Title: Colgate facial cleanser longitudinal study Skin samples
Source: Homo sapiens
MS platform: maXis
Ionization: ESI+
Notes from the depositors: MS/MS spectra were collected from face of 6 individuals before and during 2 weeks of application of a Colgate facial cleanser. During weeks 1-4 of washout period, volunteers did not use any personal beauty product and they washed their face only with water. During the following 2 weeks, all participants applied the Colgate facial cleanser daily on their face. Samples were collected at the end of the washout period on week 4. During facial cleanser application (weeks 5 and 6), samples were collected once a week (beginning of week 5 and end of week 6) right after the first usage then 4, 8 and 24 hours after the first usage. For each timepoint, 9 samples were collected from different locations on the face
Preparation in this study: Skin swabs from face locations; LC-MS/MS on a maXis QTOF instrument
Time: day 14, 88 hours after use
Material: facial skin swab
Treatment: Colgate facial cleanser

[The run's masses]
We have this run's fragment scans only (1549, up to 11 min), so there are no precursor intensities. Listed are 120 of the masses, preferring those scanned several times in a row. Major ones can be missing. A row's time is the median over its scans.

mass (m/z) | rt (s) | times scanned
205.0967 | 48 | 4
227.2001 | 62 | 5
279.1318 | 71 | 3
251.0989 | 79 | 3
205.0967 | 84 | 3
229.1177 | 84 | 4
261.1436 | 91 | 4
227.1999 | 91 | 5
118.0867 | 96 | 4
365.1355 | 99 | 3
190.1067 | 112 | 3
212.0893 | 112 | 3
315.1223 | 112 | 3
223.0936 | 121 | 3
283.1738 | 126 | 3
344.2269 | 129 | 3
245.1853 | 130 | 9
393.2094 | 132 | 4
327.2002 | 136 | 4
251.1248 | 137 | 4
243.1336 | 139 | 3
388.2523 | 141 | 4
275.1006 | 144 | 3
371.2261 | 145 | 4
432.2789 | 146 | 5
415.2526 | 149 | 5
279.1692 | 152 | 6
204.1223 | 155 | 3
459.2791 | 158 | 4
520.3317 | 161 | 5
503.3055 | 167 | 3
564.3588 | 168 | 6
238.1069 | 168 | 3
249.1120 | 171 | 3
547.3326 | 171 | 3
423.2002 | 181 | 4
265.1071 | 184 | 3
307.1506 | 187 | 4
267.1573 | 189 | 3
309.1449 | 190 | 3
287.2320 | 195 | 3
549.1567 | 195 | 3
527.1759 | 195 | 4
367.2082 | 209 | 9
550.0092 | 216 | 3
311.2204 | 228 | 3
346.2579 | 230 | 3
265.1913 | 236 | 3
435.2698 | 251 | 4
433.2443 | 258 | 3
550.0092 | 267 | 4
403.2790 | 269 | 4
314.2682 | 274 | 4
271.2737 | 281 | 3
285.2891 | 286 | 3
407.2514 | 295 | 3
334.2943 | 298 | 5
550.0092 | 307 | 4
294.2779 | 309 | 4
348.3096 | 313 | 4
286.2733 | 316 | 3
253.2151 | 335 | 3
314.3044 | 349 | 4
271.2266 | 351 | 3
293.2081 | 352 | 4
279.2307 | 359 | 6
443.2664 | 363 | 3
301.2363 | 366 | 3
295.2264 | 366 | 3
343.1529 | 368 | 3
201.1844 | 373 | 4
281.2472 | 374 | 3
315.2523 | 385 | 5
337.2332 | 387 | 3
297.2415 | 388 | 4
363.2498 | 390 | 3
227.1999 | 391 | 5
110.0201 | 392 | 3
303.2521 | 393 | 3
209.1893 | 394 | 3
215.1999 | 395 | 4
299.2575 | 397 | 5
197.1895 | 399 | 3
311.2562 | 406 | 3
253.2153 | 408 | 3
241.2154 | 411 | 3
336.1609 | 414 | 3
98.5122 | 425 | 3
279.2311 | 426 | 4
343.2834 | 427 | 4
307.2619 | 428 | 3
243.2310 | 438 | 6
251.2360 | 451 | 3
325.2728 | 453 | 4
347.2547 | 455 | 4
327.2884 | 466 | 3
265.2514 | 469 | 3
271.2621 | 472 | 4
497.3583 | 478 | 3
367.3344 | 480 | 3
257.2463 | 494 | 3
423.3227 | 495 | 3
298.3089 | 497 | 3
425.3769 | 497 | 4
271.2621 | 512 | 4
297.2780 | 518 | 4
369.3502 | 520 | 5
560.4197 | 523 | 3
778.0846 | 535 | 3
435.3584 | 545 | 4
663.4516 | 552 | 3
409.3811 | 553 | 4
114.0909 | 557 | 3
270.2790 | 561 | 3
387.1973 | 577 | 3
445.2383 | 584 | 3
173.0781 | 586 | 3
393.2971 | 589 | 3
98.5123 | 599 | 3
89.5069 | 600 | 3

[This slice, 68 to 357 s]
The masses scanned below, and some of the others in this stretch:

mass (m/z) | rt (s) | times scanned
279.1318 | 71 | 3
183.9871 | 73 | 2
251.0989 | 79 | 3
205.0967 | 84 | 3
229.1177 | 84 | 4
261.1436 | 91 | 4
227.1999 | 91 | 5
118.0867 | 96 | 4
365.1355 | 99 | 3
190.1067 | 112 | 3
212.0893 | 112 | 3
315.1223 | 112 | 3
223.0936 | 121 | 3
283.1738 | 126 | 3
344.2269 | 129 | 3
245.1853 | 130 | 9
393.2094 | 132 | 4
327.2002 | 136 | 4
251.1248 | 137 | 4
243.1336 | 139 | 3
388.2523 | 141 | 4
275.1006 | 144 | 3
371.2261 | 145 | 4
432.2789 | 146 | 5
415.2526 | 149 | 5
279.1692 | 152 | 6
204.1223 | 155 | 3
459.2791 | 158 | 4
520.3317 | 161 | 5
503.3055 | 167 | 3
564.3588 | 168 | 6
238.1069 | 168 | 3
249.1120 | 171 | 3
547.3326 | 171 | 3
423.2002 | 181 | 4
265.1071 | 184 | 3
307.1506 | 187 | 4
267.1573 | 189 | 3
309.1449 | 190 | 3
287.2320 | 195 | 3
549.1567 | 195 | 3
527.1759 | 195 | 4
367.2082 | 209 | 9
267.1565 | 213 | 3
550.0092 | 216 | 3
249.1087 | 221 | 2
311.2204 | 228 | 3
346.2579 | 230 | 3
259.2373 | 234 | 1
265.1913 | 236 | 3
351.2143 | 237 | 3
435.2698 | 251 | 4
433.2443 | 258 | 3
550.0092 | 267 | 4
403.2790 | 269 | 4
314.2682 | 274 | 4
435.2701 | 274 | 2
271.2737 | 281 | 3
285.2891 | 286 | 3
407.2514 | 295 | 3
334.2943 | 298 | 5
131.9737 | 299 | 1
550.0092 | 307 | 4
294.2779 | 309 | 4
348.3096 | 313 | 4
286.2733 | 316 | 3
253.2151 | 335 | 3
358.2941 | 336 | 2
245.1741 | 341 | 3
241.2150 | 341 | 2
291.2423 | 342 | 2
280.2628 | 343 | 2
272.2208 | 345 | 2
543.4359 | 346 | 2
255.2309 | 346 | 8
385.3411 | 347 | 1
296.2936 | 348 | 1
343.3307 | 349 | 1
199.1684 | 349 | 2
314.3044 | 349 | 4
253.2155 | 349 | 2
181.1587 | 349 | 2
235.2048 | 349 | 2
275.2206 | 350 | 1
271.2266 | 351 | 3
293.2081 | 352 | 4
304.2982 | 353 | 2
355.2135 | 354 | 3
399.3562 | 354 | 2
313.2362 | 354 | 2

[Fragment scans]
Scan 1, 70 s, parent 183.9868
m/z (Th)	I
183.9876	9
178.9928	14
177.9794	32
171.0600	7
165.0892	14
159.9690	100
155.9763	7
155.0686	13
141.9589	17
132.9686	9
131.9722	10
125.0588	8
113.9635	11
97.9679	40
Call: Reads as inorganic or metal-containing ion.

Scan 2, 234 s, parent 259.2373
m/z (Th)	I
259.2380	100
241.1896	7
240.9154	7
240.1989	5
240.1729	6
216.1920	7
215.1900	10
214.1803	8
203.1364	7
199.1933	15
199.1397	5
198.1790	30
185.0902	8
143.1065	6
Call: Ion formula C14H31N2O2+; adduct and structure open. A better scan would help confirm this.

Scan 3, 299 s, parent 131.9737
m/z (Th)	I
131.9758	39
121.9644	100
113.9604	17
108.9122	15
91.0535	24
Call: Reads as inorganic or metal-containing ion.

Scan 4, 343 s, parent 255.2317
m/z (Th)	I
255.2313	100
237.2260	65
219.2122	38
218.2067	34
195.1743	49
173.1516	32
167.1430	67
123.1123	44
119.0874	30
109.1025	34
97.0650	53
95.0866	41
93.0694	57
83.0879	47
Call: Ion formula C16H31O2+; adduct and structure open.

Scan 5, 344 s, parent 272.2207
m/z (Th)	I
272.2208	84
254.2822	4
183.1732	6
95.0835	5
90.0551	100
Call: Likely 2-(dodecanoylamino)propanoic acid, CCCCCCCCCCCC(=O)NC(C)C(=O)O or a close isomer (C15H29NO3, [M+H]+).
Peak formulas, by exact mass: 90.0551: C3H8NO2+; 183.1732: C12H23O+ loss of C3H7NO2; 272.2208: C15H30NO3+ (precursor)
Candidates for C15H29NO3 [M+H]+, with the chance of each: 2-(dodecanoylamino)propanoic acid, CCCCCCCCCCCC(=O)NC(C)C(=O)O: 40%; N-Dodecanoyl-N-methylglycine, CCCCCCCCCCCC(=O)N(C)CC(=O)O: 17%; other: 43%

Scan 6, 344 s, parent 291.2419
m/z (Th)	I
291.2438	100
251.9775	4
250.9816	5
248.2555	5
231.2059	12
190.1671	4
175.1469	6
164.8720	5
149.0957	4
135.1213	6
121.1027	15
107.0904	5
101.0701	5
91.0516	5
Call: Ion formula C18H31N2O+; adduct and structure open. A better scan would help confirm this.

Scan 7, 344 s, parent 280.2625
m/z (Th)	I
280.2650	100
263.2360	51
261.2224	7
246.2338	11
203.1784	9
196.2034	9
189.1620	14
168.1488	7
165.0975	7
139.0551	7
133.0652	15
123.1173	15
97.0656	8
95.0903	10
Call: Tentative composition C18H34NO+.

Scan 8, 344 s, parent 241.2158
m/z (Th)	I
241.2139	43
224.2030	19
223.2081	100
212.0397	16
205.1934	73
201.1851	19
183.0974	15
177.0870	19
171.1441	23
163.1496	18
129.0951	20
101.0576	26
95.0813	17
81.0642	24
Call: Ion C15H29O2+, likely [M+H]+ of C15H28O2; structure open.

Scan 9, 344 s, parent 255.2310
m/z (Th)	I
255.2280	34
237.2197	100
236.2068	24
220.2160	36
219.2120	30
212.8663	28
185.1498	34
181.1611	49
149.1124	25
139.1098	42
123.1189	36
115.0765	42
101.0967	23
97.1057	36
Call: Ion formula C16H31O2+; adduct and structure open. Some main peaks are unassigned, so the spectrum may be mixed.

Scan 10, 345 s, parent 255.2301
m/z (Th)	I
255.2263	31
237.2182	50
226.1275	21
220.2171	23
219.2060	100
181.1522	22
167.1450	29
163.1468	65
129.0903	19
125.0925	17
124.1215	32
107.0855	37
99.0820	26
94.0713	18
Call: Ion C16H31O2+, likely [M+H]+ of C16H30O2; structure open.

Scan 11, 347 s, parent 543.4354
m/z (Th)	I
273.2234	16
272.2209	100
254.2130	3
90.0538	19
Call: Comes out with scan 5, and together they fit one molecule, C15H29NO3, as [M+H]+ there and [2M+H]+ here. That would make the ion C30H59N2O6+.
Peak formulas, by exact mass: 90.0538: C3H8NO2+; 272.2209: C15H30NO3+

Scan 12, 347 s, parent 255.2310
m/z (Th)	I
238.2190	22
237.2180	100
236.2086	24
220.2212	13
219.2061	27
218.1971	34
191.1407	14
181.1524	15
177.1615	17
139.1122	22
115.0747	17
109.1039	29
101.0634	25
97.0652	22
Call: Ion C16H31O2+, likely [M+H]+ of C16H30O2; structure open.

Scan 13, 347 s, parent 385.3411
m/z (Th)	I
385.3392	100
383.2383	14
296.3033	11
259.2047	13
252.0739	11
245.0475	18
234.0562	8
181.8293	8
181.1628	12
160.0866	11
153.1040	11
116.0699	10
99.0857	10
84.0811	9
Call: Tentative composition C22H45N2O3+. A better scan would help confirm this.

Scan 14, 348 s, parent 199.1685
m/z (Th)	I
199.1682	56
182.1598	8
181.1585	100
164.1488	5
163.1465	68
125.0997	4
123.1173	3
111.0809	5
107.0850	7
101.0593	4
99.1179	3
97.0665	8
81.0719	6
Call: Likely gamma-Dodecalactone, CCCCCCCCC1CCC(=O)O1 or a close isomer (C12H22O2, [M+H]+).
Peak formulas, by exact mass: 101.0593: C5H9O2+ loss of C7H14; 107.0850: C8H11+; 111.0809: C7H11O+ loss of C5H12O; 163.1465: C12H19+ loss of 2 H2O; 181.1585: C12H21O+ loss of H2O; 199.1682: C12H23O2+ (precursor)

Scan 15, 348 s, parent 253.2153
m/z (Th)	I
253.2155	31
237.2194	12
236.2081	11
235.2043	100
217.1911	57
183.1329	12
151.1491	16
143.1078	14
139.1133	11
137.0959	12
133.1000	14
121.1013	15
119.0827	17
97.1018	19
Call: Ion formula C16H29O2+; adduct and structure open. A better scan would help confirm this.
Peak formulas, by exact mass: 97.1018: C7H13+; 121.1013: C9H13+; 133.1000: C10H13+; 137.0959: C9H13O+; 235.2043: C16H27O+ loss of H2O; 253.2155: C16H29O2+ (precursor)
Candidates for C16H28O2 [M+H]+, with the chance of each: O=C1CCCCC=CCCCCCCCCCO1: 6%; C=CC1(C)CCC(C)(C(C)(O)CCC=C(C)C)O1: 5%; CC12CCC3C(C)(C)C(O)CCC3(C)C1CCO2: 3%; other: 86%

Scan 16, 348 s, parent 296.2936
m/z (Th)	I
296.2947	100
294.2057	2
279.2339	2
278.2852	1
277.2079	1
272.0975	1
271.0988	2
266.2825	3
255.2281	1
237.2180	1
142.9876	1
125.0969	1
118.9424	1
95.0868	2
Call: Tentative composition C19H38NO+.

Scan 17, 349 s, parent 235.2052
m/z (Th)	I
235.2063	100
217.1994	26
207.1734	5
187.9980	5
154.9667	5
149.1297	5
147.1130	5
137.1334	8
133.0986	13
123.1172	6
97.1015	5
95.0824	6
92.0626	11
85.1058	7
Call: Tentative composition C16H27O+.

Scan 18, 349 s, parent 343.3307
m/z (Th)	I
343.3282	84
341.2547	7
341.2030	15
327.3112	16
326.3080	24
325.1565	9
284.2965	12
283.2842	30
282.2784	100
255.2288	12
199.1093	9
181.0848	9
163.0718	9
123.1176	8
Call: Ion C20H43N2O2+, likely [M+H]+ of C20H42N2O2; structure open.
Peak formulas, by exact mass: 123.1176: C9H15+; 255.2288: C16H31O2+ loss of C4H12N2; 282.2784: C18H36NO+ loss of C2H7NO; 343.3282: C20H43N2O2+ (precursor)

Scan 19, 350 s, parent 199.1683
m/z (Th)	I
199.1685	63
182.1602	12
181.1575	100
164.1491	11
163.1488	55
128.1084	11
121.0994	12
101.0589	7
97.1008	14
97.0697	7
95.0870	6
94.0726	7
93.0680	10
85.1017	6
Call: Tentatively gamma-Dodecalactone, CCCCCCCCC1CCC(=O)O1 or a related isomer (C12H22O2, [M+H]+). A better scan would help confirm this.
Peak formulas, by exact mass: 85.1017: C6H13+; 97.1008: C7H13+; 101.0589: C5H9O2+ loss of C7H14; 163.1488: C12H19+ loss of 2 H2O; 181.1575: C12H21O+ loss of H2O; 199.1685: C12H23O2+ (precursor)

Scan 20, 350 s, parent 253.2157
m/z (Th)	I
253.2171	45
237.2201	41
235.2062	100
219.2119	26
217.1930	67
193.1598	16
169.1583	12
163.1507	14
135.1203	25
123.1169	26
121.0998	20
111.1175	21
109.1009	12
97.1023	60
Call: Ion C16H29O2+, likely [M+H]+ of C16H28O2; structure open.
Peak formulas, by exact mass: 109.1009: C8H13+; 111.1175: C8H15+; 121.0998: C9H13+; 123.1169: C9H15+; 169.1583: C11H21O+ loss of C5H8O; 217.1930: C16H25+ loss of 2 H2O; 235.2062: C16H27O+ loss of H2O; 253.2171: C16H29O2+ (precursor)

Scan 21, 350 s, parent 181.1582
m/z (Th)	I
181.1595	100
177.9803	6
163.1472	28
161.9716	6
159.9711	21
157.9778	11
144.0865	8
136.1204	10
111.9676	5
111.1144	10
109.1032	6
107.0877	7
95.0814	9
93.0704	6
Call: Ion C12H21O+, likely [M+H]+ of C12H20O; structure open.

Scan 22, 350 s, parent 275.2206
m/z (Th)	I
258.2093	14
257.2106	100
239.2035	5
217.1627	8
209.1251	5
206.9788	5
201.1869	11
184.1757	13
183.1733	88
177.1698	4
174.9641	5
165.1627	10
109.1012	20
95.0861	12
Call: Lipid MG 12:0 (C15H30O4, [M+H]+); chains and positions are not fixed. A better scan would help confirm this.
Peak formulas, by exact mass: 95.0861: C7H11+; 109.1012: C8H13+; 165.1627: C12H21+; 183.1733: C12H23O+ loss of C3H8O3; 257.2106: C15H29O3+ loss of H2O

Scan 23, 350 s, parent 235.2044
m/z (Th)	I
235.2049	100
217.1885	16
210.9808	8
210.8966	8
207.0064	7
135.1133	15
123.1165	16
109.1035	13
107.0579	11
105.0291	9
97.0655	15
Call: Tentative composition C16H27O+.

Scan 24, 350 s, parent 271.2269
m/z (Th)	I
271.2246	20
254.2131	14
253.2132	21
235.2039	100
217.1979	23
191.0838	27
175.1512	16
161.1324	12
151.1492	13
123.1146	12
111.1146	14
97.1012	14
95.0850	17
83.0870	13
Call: Ion C16H31O3+, likely [M+H]+ of C16H30O3; structure open.
Peak formulas, by exact mass: 95.0850: C7H11+; 97.1012: C7H13+; 235.2039: C16H27O+ loss of 2 H2O; 253.2132: C16H29O2+ loss of H2O; 271.2246: C16H31O3+ (precursor)

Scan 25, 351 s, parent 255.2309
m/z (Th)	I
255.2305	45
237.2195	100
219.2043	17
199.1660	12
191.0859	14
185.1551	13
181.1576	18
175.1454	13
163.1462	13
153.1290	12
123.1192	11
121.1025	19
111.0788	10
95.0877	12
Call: Ion C16H31O2+, likely [M+H]+ of C16H30O2; structure open.

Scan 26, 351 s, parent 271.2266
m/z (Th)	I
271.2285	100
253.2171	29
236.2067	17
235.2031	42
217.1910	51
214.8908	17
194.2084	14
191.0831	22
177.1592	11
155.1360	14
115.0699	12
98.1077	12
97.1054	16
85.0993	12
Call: Losses from the precursor: H2O to 253.2171. No formula scored well. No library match.

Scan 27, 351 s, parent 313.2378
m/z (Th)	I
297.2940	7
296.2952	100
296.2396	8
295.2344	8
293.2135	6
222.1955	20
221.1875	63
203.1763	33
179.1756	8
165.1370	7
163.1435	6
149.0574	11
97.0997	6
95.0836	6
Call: Ion formula C18H33O4+; adduct and structure open. A better scan would help confirm this. Some main peaks are unassigned, so the spectrum may be mixed.

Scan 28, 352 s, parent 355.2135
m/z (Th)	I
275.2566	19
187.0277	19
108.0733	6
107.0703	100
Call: Likely 2-(2-dodecoxyethoxy)ethyl hydrogen sulfate, CCCCCCCCCCCCOCCOCCOS(=O)(=O)O or a close isomer (C16H34O6S, [M+H]+).
Peak formulas, by exact mass: 107.0703: C4H11O3+; 187.0277: C4H11O6S+; 275.2566: C16H35O3+ loss of SO3

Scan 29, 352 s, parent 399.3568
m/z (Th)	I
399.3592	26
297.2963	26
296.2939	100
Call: Likely pendecamaine, CCCCCCCCCCCCCCCC(=O)NCCC[N+](C)(C)CC(=O)[O-] or a close isomer (C23H46N2O3, [M+H]+).
Peak formulas, by exact mass: 296.2939: C19H38NO+; 399.3592: C23H47N2O3+ (precursor)

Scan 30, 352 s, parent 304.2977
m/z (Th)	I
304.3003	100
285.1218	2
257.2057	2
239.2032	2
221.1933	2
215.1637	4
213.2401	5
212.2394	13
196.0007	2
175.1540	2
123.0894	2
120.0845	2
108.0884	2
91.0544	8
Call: Ion formula C21H38N+; adduct and structure open.

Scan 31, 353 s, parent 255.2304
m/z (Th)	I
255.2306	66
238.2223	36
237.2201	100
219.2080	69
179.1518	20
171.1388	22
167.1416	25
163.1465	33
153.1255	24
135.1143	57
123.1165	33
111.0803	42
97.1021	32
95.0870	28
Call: Ion formula C16H31O2+; adduct and structure open.

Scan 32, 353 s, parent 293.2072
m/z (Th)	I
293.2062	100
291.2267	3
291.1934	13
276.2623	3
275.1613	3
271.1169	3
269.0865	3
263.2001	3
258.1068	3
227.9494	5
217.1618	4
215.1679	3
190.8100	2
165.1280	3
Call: Appears at about the same time as scan 24, and together they fit one molecule, C16H30O3, as [M+H]+ there and [M+Na]+ here. That would make the ion C16H30NaO3+.

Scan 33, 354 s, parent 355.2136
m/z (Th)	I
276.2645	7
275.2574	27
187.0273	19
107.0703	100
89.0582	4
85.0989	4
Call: Likely 2-(2-dodecoxyethoxy)ethyl hydrogen sulfate, CCCCCCCCCCCCOCCOCCOS(=O)(=O)O or a close isomer (C16H34O6S, [M+H]+).
Peak formulas, by exact mass: 89.0582: C4H9O2+; 107.0703: C4H11O3+; 187.0273: C4H11O6S+; 275.2574: C16H35O3+ loss of SO3

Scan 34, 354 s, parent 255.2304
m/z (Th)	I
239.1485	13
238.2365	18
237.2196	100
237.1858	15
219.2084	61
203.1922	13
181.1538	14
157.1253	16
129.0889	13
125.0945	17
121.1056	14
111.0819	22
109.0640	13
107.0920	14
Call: Probably FA 16:1, C16H30O2, as [M+H]+.
Peak formulas, by exact mass: 109.0640: C7H9O+; 125.0945: C8H13O+; 219.2084: C16H27+ loss of 2 H2O; 237.2196: C16H29O+ loss of H2O

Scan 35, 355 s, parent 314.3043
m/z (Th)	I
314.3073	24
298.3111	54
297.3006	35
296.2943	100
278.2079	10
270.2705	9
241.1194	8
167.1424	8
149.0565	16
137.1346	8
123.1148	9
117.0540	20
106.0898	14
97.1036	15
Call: Ion C19H40NO2+, likely [M+H]+ of C19H39NO2; structure open.
Peak formulas, by exact mass: 167.1424: C11H19O+; 296.2943: C19H38NO+ loss of H2O; 314.3073: C19H40NO2+ (precursor)

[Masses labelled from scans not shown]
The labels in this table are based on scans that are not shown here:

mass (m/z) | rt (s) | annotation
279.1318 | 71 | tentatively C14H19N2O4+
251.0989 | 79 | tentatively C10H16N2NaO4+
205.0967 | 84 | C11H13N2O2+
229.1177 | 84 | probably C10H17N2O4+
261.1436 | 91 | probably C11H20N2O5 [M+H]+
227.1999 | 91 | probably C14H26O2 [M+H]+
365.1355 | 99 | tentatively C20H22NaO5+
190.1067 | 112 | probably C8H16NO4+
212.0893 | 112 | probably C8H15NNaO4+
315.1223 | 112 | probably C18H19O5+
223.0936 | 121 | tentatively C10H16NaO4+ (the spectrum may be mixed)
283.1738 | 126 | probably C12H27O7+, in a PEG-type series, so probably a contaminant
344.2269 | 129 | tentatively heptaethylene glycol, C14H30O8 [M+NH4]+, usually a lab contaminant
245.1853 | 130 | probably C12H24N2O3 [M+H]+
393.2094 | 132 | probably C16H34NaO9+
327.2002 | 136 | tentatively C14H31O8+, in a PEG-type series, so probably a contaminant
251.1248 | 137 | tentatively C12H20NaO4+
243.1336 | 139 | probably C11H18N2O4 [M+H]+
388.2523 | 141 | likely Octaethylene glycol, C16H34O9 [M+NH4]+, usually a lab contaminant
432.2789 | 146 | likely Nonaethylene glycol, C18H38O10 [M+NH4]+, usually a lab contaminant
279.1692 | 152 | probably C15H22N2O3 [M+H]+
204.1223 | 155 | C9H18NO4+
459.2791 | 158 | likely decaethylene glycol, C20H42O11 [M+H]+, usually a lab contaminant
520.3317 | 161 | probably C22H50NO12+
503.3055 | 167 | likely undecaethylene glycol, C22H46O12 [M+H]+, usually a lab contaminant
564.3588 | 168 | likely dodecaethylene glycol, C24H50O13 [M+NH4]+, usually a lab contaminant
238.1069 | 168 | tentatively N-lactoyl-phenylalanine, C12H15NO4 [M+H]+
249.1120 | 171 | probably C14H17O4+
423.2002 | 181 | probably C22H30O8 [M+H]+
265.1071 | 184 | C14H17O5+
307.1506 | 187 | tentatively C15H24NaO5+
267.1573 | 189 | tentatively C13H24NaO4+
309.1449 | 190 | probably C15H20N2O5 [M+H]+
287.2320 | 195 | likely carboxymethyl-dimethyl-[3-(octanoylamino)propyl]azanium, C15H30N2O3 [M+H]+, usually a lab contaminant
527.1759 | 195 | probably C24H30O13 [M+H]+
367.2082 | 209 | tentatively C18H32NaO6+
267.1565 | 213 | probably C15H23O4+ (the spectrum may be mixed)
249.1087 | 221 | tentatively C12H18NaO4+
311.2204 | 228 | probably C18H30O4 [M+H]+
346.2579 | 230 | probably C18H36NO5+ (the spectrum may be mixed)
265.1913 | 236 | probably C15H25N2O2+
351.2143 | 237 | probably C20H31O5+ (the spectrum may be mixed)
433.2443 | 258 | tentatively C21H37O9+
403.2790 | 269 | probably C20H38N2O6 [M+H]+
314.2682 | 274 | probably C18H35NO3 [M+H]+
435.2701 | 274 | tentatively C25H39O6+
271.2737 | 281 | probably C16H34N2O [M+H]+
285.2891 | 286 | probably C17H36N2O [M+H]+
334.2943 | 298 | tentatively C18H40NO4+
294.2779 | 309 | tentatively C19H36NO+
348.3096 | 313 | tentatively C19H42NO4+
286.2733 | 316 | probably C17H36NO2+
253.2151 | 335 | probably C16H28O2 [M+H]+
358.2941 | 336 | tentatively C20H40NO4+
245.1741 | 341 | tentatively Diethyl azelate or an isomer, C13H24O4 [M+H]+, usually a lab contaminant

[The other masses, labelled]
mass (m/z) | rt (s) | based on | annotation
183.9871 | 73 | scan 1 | probably an inorganic or metal-containing ion
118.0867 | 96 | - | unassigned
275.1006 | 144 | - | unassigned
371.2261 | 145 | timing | probably [M+H]+ of the molecule that gives 388.2523 (likely Octaethylene glycol), usually a lab contaminant
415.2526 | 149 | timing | probably [M+H]+ of the molecule that gives 432.2789 (likely Nonaethylene glycol), usually a lab contaminant
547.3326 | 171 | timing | probably [M+H]+ of the molecule that gives 564.3588 (likely dodecaethylene glycol), usually a lab contaminant
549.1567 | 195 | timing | probably [M+Na]+ of the molecule that gives 527.1759 (C24H30O13)
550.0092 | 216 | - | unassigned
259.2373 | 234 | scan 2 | probably C14H31N2O2+
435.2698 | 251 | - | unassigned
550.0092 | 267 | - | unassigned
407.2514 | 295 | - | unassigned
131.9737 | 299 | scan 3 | probably an inorganic or metal-containing ion
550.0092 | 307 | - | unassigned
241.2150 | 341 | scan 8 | probably C15H28O2 [M+H]+
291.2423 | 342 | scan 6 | probably C18H31N2O+
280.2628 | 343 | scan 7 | tentatively C18H34NO+
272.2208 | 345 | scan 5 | likely 2-(dodecanoylamino)propanoic acid or an isomer, C15H29NO3 [M+H]+
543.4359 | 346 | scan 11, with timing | probably [2M+H]+ of the molecule that gives 272.2208 (likely 2-(dodecanoylamino)propanoic acid or an isomer)
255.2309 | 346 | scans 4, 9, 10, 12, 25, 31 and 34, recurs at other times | likely FA 16:1, C16H30O2 [M+H]+ (perhaps background, or a peak's tail)
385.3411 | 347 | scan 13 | tentatively C22H45N2O3+
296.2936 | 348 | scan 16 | tentatively C19H38NO+
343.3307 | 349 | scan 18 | probably C20H42N2O2 [M+H]+
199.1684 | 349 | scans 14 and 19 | likely gamma-Dodecalactone or an isomer, C12H22O2 [M+H]+
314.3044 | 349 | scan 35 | probably C19H39NO2 [M+H]+
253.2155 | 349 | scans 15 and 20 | probably C16H28O2 [M+H]+
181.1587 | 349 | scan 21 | probably C12H20O [M+H]+
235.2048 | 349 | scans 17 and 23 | tentatively C16H27O+
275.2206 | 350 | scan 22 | likely MG 12:0, C15H30O4 [M+H]+
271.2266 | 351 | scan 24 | probably C16H30O3 [M+H]+
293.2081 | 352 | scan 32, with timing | probably [M+Na]+ of the molecule that gives 271.2266 (C16H30O3)
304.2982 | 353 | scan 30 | probably C21H38N+
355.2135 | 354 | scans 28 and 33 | likely 2-(2-dodecoxyethoxy)ethyl hydrogen sulfate or an isomer, C16H34O6S [M+H]+, usually a lab contaminant
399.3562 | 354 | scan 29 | likely pendecamaine or an isomer, C23H46N2O3 [M+H]+, usually a lab contaminant
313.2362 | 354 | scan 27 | probably C18H33O4+ (the spectrum may be mixed)

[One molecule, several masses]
- At 141 s, 2 masses probably come from one molecule, likely Octaethylene glycol (C16H34O9), usually a lab contaminant: 388.2523 [M+NH4]+ and 371.2261 [M+H]+.
- At 146 s, 2 masses probably come from one molecule, likely Nonaethylene glycol (C18H38O10), usually a lab contaminant: 432.2789 [M+NH4]+ and 415.2526 [M+H]+.
- At 168 s, 2 masses probably come from one molecule, likely dodecaethylene glycol (C24H50O13), usually a lab contaminant: 564.3588 [M+NH4]+ and 547.3326 [M+H]+.
- At 195 s, 2 masses probably come from one molecule, C24H30O13: 527.1759 [M+H]+ and 549.1567 [M+Na]+.
- At 345 s, 2 masses probably come from one molecule, likely 2-(dodecanoylamino)propanoic acid or an isomer (C15H29NO3): 272.2208 [M+H]+ and 543.4359 [2M+H]+.
- At 351 s, 2 masses probably come from one molecule, C16H30O3: 271.2266 [M+H]+ and 293.2081 [M+Na]+.